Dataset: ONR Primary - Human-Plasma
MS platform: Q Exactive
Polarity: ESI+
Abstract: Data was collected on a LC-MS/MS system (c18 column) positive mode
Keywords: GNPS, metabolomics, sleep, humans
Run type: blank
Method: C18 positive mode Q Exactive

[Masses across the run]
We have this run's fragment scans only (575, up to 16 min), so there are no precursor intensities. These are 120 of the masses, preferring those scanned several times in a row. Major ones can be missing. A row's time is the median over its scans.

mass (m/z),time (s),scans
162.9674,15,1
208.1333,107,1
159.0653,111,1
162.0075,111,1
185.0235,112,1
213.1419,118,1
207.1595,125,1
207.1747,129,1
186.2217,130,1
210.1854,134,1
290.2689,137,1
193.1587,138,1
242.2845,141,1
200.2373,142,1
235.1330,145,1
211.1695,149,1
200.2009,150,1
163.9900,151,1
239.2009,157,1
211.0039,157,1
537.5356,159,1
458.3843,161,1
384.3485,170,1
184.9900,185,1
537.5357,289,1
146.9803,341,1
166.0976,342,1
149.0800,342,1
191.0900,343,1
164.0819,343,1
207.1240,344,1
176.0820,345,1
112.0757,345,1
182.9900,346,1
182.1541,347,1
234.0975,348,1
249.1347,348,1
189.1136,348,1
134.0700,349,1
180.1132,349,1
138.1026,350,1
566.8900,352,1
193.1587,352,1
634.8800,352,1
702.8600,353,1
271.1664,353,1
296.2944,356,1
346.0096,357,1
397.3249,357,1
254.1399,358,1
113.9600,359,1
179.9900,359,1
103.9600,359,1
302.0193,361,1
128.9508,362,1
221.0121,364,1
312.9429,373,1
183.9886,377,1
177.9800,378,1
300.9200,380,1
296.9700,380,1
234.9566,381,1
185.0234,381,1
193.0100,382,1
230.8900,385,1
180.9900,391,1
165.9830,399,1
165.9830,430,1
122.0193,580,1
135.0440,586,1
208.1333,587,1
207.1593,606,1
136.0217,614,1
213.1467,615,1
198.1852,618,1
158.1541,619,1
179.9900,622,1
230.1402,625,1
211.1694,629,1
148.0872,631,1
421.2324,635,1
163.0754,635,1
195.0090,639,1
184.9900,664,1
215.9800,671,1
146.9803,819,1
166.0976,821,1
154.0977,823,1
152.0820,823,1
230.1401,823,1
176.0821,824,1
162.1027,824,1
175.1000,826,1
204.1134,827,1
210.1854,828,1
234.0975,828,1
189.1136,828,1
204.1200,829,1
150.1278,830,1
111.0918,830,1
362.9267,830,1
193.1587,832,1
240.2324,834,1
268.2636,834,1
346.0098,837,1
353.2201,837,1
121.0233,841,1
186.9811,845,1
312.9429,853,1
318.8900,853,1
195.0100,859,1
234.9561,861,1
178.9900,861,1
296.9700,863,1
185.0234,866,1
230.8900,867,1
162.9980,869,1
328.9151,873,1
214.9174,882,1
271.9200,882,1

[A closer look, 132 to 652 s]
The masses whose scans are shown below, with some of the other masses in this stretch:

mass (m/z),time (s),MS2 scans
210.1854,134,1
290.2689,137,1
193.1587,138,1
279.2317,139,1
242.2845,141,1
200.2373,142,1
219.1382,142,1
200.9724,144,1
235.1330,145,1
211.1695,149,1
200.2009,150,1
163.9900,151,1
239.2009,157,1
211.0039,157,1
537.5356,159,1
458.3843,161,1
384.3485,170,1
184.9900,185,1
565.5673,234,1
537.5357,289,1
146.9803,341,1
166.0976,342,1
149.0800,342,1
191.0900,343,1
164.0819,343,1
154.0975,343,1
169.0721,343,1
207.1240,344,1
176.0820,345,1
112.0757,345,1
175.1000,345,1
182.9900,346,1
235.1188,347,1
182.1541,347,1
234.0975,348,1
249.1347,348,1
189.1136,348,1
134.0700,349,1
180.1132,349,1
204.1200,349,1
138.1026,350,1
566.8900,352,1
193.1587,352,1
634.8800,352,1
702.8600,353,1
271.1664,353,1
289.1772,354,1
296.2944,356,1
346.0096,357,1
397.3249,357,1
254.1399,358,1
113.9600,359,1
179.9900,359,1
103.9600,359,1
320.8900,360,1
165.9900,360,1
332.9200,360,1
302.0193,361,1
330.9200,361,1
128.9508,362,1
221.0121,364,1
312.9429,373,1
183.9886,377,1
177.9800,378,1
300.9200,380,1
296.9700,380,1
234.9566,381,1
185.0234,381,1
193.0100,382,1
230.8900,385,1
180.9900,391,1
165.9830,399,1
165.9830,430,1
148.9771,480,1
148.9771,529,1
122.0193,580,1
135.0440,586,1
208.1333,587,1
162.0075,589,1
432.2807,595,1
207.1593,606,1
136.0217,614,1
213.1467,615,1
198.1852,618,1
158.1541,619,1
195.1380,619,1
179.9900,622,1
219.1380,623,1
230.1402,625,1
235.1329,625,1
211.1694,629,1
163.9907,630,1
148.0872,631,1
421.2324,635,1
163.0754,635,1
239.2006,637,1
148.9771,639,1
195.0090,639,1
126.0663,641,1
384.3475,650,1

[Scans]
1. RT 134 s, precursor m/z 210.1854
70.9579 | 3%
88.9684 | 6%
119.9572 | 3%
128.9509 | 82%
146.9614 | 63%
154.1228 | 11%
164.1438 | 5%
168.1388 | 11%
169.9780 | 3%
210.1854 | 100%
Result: Reads as inorganic or metal-containing ion.

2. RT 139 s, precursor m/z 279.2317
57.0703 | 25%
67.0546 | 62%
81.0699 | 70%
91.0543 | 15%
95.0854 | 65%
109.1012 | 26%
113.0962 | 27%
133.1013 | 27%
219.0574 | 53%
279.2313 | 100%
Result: A weak lead: FA 18:3, C18H30O2, [M+H]+.
Assigned peaks:
57.0703 C4H9+
67.0546 C5H7+
81.0699 C6H9+
91.0543 C7H7+
95.0854 C7H11+
109.1012 C8H13+
113.0962 C7H13O+
133.1013 C10H13+
279.2313 C18H31O2+ (precursor)

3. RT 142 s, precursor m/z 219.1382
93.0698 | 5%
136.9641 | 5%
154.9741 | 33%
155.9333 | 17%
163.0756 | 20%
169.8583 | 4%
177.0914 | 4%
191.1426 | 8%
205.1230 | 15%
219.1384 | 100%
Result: Composition C14H19O2+; not identified further. A better scan would help confirm this.

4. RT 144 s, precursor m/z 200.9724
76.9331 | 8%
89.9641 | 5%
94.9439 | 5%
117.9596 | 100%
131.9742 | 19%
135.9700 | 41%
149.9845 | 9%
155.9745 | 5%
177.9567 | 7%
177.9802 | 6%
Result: Reads as inorganic or metal-containing ion.

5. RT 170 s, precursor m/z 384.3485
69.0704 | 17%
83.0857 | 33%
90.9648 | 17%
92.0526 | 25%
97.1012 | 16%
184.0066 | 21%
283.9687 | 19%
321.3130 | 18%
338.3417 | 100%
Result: Ion C23H46NO3+, likely [M+H]+ of C23H45NO3; structure open.
Assigned peaks:
69.0704 C5H9+
83.0857 C6H11+
97.1012 C7H13+
338.3417 C22H44NO+

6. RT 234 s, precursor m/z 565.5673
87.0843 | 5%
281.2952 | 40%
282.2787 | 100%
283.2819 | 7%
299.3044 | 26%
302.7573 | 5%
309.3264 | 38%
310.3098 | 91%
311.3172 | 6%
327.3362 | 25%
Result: [M+H]+ of C36H72N2O2; a weak lead is N-[2-(hexadecanoylamino)ethyl]octadecanamide, CCCCCCCCCCCCCCCCCC(=O)NCCNC(=O)CCCCCCCCCCCCCCC or something close to it. Likely class: Fatty Acyls.
Candidates for C36H72N2O2 [M+H]+, with the chance of each:
N-[2-(hexadecanoylamino)ethyl]octadecanamide, CCCCCCCCCCCCCCCCCC(=O)NCCNC(=O)CCCCCCCCCCCCCCC (0.43)
none of these (0.57)
Assigned peaks:
281.2952 C18H37N2+
282.2787 C18H36NO+
299.3044 C18H39N2O+
309.3264 C20H41N2+
310.3098 C20H40NO+
327.3362 C20H43N2O+

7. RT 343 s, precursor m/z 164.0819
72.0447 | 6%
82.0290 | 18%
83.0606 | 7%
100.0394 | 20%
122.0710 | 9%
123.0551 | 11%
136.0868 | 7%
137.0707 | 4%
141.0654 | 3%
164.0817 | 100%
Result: Composition C8H10N3O+; not identified further.
Assigned peaks:
72.0447 C3H6NO+
82.0290 C4H4NO+
83.0606 C4H7N2+
122.0710 C6H8N3+
123.0551 C6H7N2O+
136.0868 C7H10N3+
137.0707 C7H9N2O+
164.0817 C8H10N3O+ (precursor)

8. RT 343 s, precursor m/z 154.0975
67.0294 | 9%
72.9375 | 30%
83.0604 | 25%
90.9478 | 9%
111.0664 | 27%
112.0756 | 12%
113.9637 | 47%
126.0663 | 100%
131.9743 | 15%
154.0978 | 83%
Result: Ion C7H12N3O+, likely [M+H]+ of C7H11N3O; structure open.
Candidates for C7H11N3O [M+H]+, with the chance of each:
N-Acetylhistamine, CC(=O)NCCc1c[nH]cn1 (0.11)
none of these (0.89)
Assigned peaks:
67.0294 C3H3N2+
83.0604 C4H7N2+
112.0756 C6H10NO+
126.0663 C5H8N3O+
154.0978 C7H12N3O+ (precursor)

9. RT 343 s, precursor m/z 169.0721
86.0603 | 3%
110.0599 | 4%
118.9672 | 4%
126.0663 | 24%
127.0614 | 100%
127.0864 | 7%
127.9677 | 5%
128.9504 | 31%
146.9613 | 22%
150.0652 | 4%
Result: Ion C6H9N4O2+, likely [M+H]+ of C6H8N4O2; structure open.
Assigned peaks:
126.0663 C5H8N3O+
127.0614 C4H7N4O+

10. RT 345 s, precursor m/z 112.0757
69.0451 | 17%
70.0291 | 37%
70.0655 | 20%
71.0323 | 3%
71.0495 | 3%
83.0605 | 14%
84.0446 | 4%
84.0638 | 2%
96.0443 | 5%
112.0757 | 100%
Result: Ion C6H10NO+, likely [M+H]+ of C6H9NO; structure open.
Candidates for C6H9NO [M+H]+, with the chance of each:
N-Vinyl-2-pyrrolidone, C=CN1CCCC1=O (0.04)
2-methyl-3,5-dihydro-2H-pyridin-4-one, CC1CC(=O)CC=N1 (0.04)
Cc1nc(C)c(C)o1 (0.04)
4-[(E)-prop-1-enyl]azetidin-2-one, CC=CC1CC(=O)N1 (0.03)
none of these (0.85)
Assigned peaks:
70.0291 C3H4NO+
70.0655 C4H8N+
71.0495 C4H7O+
84.0446 C4H6NO+
96.0443 C5H6NO+
112.0757 C6H10NO+ (precursor)

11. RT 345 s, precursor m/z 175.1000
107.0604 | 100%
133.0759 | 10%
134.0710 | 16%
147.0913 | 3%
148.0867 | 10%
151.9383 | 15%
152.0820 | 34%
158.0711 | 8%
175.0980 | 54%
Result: Ion C9H11N4+, likely [M+H]+ of C9H10N4; structure open.
Assigned peaks:
107.0604 C6H7N2+
133.0759 C8H9N2+
134.0710 C7H8N3+
148.0867 C8H10N3+
158.0711 C9H8N3+
175.0980 C9H11N4+ (precursor)

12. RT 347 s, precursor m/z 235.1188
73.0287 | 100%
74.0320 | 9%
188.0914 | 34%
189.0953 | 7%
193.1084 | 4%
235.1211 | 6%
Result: Ion formula probably C11H15N4O2+. This ion alone may not settle the call.
Assigned peaks:
73.0287 C3H5O2+
235.1211 C11H15N4O2+ (precursor)

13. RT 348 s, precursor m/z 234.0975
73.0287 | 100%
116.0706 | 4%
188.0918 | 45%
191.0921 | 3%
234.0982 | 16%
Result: Composition C9H16NO6+; not identified further. Likely class: Carboxylic acids and derivatives.
Candidates for C9H15NO6 [M+H]+, with the chance of each:
2-[bis(2-formyloxyethyl)amino]ethyl formate, O=COCCN(CCOC=O)CCOC=O (0.25)
3-[bis(2-formyloxyethyl)amino]propanoic acid, O=COCCN(CCOC=O)CCC(=O)O (0.05)
3-[bis(2-carboxyethyl)amino]propanoic acid, O=C(O)CCN(CCC(=O)O)CCC(=O)O (0.04)
none of these (0.66)
Assigned peaks:
73.0287 C3H5O2+
188.0918 C8H14NO4+
234.0982 C9H16NO6+ (precursor)

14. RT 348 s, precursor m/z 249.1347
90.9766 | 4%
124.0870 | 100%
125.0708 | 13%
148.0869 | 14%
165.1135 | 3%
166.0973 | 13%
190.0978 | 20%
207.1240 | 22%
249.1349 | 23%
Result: Ion formula probably C12H17N4O2+.
Assigned peaks:
124.0870 C6H10N3+
125.0708 C6H9N2O+
148.0869 C8H10N3+
166.0973 C8H12N3O+
190.0978 C10H12N3O+
207.1240 C10H15N4O+
249.1349 C12H17N4O2+ (precursor)

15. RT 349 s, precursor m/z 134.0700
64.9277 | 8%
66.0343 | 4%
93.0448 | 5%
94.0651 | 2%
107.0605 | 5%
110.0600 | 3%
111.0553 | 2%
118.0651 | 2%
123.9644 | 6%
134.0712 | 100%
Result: Ion formula probably C7H8N3+.

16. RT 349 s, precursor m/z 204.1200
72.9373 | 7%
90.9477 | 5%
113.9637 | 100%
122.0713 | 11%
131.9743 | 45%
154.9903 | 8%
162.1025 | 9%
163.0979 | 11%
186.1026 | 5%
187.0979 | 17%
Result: No formula scored well. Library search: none.

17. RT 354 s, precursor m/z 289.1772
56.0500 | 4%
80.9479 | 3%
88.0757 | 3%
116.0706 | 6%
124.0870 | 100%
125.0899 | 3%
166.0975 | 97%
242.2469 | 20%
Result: Ion C14H21N6O+, likely [M+H]+ of C14H20N6O; structure open. A better scan would help confirm this.
Assigned peaks:
56.0500 C3H6N+
124.0870 C6H10N3+
166.0975 C8H12N3O+

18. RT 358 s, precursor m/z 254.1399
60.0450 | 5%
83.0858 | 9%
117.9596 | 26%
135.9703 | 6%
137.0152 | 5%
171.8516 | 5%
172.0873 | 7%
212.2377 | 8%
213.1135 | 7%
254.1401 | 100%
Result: Ion formula probably C14H16N5+. This ion alone may not settle the call.

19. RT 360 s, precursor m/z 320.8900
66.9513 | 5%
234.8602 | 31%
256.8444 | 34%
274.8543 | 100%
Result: Reads as inorganic or metal-containing ion.

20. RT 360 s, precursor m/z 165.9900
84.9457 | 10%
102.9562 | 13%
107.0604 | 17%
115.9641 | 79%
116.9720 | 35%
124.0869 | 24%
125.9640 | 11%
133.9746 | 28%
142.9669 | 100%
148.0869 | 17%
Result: Reads as inorganic or metal-containing ion.

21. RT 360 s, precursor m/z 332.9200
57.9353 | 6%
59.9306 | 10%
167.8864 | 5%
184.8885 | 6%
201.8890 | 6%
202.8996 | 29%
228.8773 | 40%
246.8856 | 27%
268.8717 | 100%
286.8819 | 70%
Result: Reads as inorganic or metal-containing ion.

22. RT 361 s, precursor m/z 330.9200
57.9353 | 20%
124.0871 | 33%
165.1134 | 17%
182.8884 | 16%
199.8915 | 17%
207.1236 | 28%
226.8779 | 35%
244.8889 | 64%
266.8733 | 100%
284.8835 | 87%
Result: Reads as inorganic or metal-containing ion.

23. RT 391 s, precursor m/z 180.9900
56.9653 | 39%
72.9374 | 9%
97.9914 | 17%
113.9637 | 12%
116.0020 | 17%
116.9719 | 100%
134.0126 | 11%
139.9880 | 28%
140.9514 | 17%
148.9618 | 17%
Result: Reads as inorganic or metal-containing ion.

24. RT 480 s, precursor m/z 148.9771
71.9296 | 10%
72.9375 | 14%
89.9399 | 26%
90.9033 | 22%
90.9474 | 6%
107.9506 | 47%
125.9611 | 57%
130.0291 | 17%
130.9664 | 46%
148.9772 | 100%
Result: Reads as inorganic or metal-containing ion.

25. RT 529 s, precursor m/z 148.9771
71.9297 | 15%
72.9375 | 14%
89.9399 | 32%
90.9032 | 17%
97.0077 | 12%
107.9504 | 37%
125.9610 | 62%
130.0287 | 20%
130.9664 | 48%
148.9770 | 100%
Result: Reads as inorganic or metal-containing ion.

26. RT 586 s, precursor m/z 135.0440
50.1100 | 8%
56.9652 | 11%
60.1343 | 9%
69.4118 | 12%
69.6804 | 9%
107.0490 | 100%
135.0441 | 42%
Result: Composition C8H7O2+; not identified further. A better scan would help confirm this.
Candidates for C8H8O3 [M+H-H2O]+, with the chance of each:
2',4'-dihydroxyacetophenone, CC(=O)c1ccc(O)cc1O (0.21)
none of these (0.79)
Assigned peaks:
107.0490 C7H7O+
135.0441 C8H7O2+ (precursor)

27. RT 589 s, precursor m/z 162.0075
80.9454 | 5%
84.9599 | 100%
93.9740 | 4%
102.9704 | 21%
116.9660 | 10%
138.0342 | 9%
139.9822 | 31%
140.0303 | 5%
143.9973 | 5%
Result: Reads as inorganic or metal-containing ion.

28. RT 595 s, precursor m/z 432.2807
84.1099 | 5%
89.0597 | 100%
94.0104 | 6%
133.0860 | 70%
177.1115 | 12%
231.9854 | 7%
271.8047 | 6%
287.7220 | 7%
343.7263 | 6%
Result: Nonaethylene glycol, OCCOCCOCCOCCOCCOCCOCCOCCOCCO or a close isomer (C18H38O10, [M+NH4]+). Likely class: Organooxygen compounds.
Candidates for C18H38O10 [M+NH4]+, with the chance of each:
Nonaethylene glycol, OCCOCCOCCOCCOCCOCCOCCOCCOCCO (0.42)
none of these (0.58)
Assigned peaks:
89.0597 C4H9O2+
133.0860 C6H13O3+
177.1115 C8H17O4+

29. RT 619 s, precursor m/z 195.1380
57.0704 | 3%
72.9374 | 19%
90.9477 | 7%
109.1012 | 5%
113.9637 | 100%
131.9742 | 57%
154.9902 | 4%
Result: Ion C12H19O2+, likely [M+H]+ of C12H18O2; structure open. Much of the strong signal is not assigned to this ion.

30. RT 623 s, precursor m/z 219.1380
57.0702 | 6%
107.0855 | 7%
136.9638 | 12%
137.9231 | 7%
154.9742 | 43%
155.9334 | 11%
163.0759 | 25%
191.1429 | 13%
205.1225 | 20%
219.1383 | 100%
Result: Ion formula probably C14H19O2+. This spectrum alone may not be enough to confirm it.

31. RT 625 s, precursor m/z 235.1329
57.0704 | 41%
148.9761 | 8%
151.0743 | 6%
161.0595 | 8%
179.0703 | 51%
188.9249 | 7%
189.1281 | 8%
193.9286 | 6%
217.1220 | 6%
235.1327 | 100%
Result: Ion C14H19O3+, likely [M+H]+ of C14H18O3; structure open.
Candidates for C14H18O3 [M+H]+, with the chance of each:
7-tert-butyl-5,8-dihydroxy-3,4-dihydro-2H-naphthalen-1-one, CC(C)(C)c1cc(O)c2c(c1O)C(=O)CCC2 (0.05)
1-(3-acetyl-5-tert-butyl-2-hydroxyphenyl)ethanone, CC(=O)c1cc(C(C)(C)C)cc(C(C)=O)c1O (0.04)
CC(C)(C)c1cc(C(=O)O)c(O)c2c1CCC2 (0.04)
none of these (0.87)
Assigned peaks:
57.0704 C4H9+
151.0743 C9H11O2+
161.0595 C10H9O2+
179.0703 C10H11O3+
189.1281 C13H17O+
217.1220 C14H17O2+
235.1327 C14H19O3+ (precursor)

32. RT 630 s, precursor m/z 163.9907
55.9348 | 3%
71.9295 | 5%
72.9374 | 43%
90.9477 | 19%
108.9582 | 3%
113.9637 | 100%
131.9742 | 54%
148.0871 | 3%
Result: Reads as inorganic or metal-containing ion.

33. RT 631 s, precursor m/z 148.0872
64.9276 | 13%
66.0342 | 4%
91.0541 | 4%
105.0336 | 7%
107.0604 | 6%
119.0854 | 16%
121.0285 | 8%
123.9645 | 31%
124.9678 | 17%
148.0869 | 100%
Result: Ion formula probably C8H10N3+. A better scan would help confirm this.

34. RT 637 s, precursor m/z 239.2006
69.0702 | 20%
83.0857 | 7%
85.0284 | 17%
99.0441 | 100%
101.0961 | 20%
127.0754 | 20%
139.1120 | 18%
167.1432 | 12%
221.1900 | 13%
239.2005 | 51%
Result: Composition C15H27O2+; not identified further.
Assigned peaks:
69.0702 C5H9+
83.0857 C6H11+
85.0284 C4H5O2+
99.0441 C5H7O2+
101.0961 C6H13O+
127.0754 C7H11O2+
139.1120 C9H15O+
167.1432 C11H19O+
221.1900 C15H25O+
239.2005 C15H27O2+ (precursor)

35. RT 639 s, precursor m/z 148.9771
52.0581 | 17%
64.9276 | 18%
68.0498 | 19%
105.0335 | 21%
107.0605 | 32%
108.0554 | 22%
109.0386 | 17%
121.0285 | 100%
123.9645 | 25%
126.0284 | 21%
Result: No formula scored well. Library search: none.

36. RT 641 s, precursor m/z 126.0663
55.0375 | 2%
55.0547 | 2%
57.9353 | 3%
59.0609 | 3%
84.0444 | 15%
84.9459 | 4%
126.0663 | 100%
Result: Tentatively 2-amino-4-hydroxy-6-methylpyrimidine, Cc1cc(O)nc(N)n1 (C5H7N3O, [M+H]+).
Candidates for C5H7N3O [M+H]+, with the chance of each:
2-amino-4-hydroxy-6-methylpyrimidine, Cc1cc(O)nc(N)n1 (0.57)
oxazine-2-carboximidamide, N=C(N)N1C=CC=CO1 (0.03)
none of these (0.40)
Assigned peaks:
55.0547 C4H7+
59.0609 C2H7N2+
84.0444 C4H6NO+
126.0663 C5H8N3O+ (precursor)

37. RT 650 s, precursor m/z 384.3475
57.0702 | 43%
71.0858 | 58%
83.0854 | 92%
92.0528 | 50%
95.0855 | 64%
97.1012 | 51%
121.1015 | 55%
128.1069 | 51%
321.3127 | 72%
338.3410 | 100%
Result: Ion C23H46NO3+, likely [M+H]+ of C23H45NO3; structure open.
Candidates for C23H45NO3 [M+H]+, with the chance of each:
23-amino-23-oxotricosanoic acid, NC(=O)CCCCCCCCCCCCCCCCCCCCCC(=O)O (0.06)
Ala-C20:0, CCCCCCCCCCCCCCCCCCCC(=O)NC(C)C(=O)O (in silico) (0.04)
none of these (0.90)
Assigned peaks:
57.0702 C4H9+
71.0858 C5H11+
83.0854 C6H11+
95.0855 C7H11+
97.1012 C7H13+
121.1015 C9H13+
128.1069 C7H14NO+
338.3410 C22H44NO+

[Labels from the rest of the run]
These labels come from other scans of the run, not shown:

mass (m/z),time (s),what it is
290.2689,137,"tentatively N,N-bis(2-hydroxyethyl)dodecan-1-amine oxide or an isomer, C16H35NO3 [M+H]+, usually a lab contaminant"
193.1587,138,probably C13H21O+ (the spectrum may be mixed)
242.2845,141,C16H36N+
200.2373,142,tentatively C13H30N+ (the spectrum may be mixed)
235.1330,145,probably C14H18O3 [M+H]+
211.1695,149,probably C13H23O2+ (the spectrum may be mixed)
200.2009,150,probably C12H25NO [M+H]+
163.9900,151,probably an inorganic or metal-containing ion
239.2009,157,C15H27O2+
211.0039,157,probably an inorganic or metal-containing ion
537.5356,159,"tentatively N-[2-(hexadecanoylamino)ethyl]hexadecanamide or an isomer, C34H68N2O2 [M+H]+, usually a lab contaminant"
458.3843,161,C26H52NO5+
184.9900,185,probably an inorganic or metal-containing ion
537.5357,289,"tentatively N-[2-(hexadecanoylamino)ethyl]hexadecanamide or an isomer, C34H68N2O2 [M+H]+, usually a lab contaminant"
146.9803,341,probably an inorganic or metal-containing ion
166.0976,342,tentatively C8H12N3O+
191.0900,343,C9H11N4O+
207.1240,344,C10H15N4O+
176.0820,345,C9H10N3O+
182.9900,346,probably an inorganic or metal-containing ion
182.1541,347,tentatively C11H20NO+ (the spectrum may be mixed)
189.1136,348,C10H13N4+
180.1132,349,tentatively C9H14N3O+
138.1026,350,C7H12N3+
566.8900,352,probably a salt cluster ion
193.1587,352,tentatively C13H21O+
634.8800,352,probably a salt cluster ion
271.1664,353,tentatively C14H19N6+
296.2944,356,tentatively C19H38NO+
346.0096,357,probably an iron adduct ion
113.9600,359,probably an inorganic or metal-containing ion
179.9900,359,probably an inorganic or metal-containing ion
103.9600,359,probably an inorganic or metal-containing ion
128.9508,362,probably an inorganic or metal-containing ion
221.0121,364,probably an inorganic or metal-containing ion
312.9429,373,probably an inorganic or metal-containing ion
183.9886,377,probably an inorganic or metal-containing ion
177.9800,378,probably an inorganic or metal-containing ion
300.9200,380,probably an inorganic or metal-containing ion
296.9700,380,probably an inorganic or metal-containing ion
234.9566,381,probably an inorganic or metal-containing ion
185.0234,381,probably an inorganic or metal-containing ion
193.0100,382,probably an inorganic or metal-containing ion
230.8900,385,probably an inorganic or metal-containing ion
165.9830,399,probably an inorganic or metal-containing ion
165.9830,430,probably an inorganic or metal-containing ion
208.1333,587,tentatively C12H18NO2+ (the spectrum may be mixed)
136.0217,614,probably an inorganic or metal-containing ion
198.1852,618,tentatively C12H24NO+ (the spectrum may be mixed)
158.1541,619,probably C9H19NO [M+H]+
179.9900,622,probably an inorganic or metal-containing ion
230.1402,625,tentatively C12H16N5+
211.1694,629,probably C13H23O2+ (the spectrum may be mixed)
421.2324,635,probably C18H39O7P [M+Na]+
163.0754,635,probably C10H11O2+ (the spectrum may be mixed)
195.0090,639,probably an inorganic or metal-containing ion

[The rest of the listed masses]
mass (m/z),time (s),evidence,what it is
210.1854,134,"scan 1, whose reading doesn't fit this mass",no label
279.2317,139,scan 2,"tentatively FA 18:3, C18H30O2 [M+H]+"
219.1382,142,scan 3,probably C14H19O2+
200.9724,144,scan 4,probably an inorganic or metal-containing ion
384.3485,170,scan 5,probably C23H45NO3 [M+H]+
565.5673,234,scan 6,"tentatively N-[2-(hexadecanoylamino)ethyl]octadecanamide or an isomer, C36H72N2O2 [M+H]+, usually a lab contaminant"
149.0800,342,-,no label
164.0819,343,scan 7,C8H10N3O+
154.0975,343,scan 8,probably C7H11N3O [M+H]+
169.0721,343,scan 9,probably C6H8N4O2 [M+H]+
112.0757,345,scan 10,probably C6H9NO [M+H]+
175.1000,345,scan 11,probably C9H10N4 [M+H]+
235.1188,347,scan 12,tentatively C11H15N4O2+
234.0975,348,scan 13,C9H16NO6+
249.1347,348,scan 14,tentatively C12H17N4O2+
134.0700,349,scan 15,tentatively C7H8N3+
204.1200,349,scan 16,no label
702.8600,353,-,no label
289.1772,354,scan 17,probably C14H20N6O [M+H]+
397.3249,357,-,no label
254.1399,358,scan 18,tentatively C14H16N5+
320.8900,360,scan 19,probably an inorganic or metal-containing ion
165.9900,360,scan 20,probably an inorganic or metal-containing ion
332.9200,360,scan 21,probably an inorganic or metal-containing ion
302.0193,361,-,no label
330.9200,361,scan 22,probably an inorganic or metal-containing ion
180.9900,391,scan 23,probably an inorganic or metal-containing ion
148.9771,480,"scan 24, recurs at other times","probably an inorganic or metal-containing ion (perhaps background, or a peak's tail)"
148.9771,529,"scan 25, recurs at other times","probably an inorganic or metal-containing ion (perhaps background, or a peak's tail)"
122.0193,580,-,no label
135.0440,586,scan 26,probably C8H7O2+
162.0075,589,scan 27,probably an inorganic or metal-containing ion
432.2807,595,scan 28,"Nonaethylene glycol or an isomer, C18H38O10 [M+NH4]+, usually a lab contaminant"
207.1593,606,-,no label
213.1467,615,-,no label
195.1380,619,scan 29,probably C12H18O2 [M+H]+ (the spectrum may be mixed)
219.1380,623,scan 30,tentatively C14H19O2+
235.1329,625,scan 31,probably C14H18O3 [M+H]+
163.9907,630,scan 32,probably an inorganic or metal-containing ion
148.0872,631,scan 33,tentatively C8H10N3+
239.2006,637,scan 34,C15H27O2+
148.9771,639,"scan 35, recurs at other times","no label (perhaps background, or a peak's tail)"
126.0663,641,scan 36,"tentatively 2-amino-4-hydroxy-6-methylpyrimidine, C5H7N3O [M+H]+"
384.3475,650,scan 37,probably C23H45NO3 [M+H]+